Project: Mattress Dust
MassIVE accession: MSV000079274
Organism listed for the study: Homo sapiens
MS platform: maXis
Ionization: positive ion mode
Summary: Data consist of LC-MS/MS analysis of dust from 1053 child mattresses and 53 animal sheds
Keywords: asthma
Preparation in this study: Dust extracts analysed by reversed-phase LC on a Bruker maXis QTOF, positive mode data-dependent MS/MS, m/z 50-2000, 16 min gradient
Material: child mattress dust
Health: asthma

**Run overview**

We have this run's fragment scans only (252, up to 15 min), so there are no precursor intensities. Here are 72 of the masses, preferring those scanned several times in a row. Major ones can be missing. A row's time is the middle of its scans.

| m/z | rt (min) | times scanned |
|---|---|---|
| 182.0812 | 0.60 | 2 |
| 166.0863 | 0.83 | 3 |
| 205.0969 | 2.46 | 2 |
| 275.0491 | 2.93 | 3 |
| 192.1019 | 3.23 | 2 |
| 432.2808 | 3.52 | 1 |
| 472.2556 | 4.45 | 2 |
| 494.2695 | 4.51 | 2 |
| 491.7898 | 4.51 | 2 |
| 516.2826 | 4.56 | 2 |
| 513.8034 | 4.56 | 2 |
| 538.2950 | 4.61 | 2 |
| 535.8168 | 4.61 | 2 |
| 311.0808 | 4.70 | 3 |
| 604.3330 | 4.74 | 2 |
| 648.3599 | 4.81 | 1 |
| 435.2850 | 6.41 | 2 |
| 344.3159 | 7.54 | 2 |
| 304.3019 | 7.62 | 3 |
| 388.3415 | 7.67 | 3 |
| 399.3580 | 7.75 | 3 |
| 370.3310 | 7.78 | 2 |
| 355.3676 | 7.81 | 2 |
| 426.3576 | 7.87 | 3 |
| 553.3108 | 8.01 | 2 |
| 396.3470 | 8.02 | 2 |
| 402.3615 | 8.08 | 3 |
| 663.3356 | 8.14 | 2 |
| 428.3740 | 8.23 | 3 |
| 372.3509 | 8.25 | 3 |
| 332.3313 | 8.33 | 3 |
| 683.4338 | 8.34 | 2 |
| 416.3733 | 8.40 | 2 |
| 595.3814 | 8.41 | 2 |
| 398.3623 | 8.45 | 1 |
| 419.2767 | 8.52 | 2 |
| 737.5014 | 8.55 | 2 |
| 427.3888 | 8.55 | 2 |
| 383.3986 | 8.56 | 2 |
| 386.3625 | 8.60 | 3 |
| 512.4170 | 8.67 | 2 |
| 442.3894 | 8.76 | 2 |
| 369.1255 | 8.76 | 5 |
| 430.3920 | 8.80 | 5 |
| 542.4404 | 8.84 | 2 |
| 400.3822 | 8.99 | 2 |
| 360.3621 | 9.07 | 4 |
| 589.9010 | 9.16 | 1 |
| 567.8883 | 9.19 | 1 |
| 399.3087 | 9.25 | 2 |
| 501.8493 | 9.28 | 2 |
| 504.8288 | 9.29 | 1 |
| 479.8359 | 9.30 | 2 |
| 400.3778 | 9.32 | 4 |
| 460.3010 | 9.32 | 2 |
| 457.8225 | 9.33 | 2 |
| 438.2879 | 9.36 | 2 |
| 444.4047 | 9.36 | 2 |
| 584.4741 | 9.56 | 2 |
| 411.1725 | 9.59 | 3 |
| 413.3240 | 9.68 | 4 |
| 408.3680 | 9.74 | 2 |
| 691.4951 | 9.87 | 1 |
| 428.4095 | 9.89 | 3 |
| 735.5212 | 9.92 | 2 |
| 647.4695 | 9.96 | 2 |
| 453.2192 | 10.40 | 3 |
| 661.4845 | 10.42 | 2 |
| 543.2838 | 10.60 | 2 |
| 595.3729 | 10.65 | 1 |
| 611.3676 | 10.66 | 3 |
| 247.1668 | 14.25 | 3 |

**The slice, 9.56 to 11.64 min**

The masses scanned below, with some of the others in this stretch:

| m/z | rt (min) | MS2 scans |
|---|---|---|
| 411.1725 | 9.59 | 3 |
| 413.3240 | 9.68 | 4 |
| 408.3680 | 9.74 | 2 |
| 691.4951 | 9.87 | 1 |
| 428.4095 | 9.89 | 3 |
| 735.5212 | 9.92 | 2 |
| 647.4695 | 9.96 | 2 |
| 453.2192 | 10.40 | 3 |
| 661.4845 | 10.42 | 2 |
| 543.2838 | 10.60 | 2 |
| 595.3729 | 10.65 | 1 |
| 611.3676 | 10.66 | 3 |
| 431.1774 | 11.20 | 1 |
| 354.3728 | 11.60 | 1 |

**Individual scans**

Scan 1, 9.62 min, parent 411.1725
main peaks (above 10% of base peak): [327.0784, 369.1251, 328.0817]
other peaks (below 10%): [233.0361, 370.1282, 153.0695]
C24H28O4P+; most likely C24H27O4P as [M+H]+. No structure assigned. Estimated probability 0.99.
Candidates for C24H27O4P [M+H]+, with the chance of each: Bis(2-isopropylphenyl) phenyl phosphate, CC(C)c1ccccc1OP(=O)(Oc1ccccc1)Oc1ccccc1C(C)C, p=18%; other, p=82%
Annotated peaks: 153.0695 C12H9+; 233.0361 C12H10O3P+; 327.0784 C18H16O4P+ loss of C6H12; 369.1251 C21H22O4P+ loss of C3H6

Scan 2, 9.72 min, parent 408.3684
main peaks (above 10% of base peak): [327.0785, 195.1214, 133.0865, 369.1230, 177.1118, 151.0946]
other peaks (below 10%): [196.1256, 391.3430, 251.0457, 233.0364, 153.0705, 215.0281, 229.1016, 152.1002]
Ion formula C22H50NO5+; adduct and structure open. A better scan would help confirm this. Much of the strong signal is not assigned to this ion.

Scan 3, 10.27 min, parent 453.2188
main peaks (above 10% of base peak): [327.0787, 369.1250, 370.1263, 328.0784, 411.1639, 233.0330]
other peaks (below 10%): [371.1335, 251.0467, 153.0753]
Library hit: Tris(4-isopropylphenyl) phosphate; C27H33O4P; [M+H]+; CC(C)c1ccc(OP(=O)(Oc2ccc(C(C)C)cc2)Oc2ccc(C(C)C)cc2)cc1.
Annotated peaks: 251.0467 C12H12O4P+; 327.0787 C18H16O4P+; 369.1250 C21H22O4P+ loss of C6H12

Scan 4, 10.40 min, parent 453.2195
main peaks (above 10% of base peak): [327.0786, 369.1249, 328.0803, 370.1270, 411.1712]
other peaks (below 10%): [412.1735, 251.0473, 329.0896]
C27H34O4P+; most likely C27H33O4P as [M+H]+. No structure assigned. Estimated probability 0.98.
Candidates for C27H33O4P [M+H]+, with the chance of each: Tris(4-isopropylphenyl) phosphate, CC(C)c1ccc(OP(=O)(Oc2ccc(C(C)C)cc2)Oc2ccc(C(C)C)cc2)cc1, p=23%; Tris(2-isopropylphenyl) phosphate, CC(C)c1ccccc1OP(=O)(Oc1ccccc1C(C)C)Oc1ccccc1C(C)C, p=11%; other, p=66%
Annotated peaks: 251.0473 C12H12O4P+; 327.0786 C18H16O4P+; 329.0896 C18H18O4P+; 369.1249 C21H22O4P+ loss of C6H12; 411.1712 C24H28O4P+ loss of C3H6

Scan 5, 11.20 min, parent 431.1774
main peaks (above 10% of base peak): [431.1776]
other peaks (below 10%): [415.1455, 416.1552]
Ion formula probably C26H27N2O2S+. Estimated probability 0.60.
Candidates for C26H26N2O2S [M+H]+, with the chance of each: CC(C)(C)c1ccc2oc(-c3ccc(-c4nc5cc(C(C)(C)C)ccc5o4)s3)nc2c1, p=32%; CC1(C)CCN2CCC(C)(C)c3c2c1cc1cc(-c2nc4ccccc4s2)c(=O)oc31, p=21%; other, p=47%
Annotated peaks: 415.1455 C25H23N2O2S+ loss of CH4; 431.1776 precursor

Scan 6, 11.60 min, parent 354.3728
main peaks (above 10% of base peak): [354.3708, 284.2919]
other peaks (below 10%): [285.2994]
C23H48NO+; most likely C23H47NO as [M+H]+. No structure assigned. Estimated probability 0.93. Class: Fatty Acyls. A better scan would help confirm this.
Candidates for C23H47NO [M+H]+, with the chance of each: amylamine-C18:0, CCCCCCCCCCCCCCCCCC(=O)NCCCCC, p=27%; N-(3-methylbutyl)octadecanamide, CCCCCCCCCCCCCCCCCC(=O)NCCC(C)C, p=12%; CCCCCNC(=O)CCCCCCCCCCCCCCC(C)C (in silico), p=4%; CCCCCCCCCCCCCCCCCC(=O)NCC(C)CC (in silico), p=4%; other, p=53%
Annotated peaks: 284.2919 C18H38NO+ loss of C5H10; 354.3708 precursor

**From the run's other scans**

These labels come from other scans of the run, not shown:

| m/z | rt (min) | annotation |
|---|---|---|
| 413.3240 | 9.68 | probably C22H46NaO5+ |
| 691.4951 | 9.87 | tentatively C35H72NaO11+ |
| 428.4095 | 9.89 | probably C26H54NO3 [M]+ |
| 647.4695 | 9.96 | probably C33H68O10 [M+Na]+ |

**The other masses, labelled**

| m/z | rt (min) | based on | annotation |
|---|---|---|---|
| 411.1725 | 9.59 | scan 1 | probably C24H27O4P [M+H]+ |
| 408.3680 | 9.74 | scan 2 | probably C22H50NO5+ (the spectrum may be mixed) |
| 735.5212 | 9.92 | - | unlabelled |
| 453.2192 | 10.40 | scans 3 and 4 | putatively Tris(4-isopropylphenyl) phosphate, C27H33O4P [M+H]+, usually a lab contaminant |
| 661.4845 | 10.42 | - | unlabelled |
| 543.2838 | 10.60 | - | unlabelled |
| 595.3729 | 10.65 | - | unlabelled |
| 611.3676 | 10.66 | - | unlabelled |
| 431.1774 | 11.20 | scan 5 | tentatively C26H27N2O2S+ |
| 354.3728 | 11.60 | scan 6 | probably C23H47NO [M+H]+ |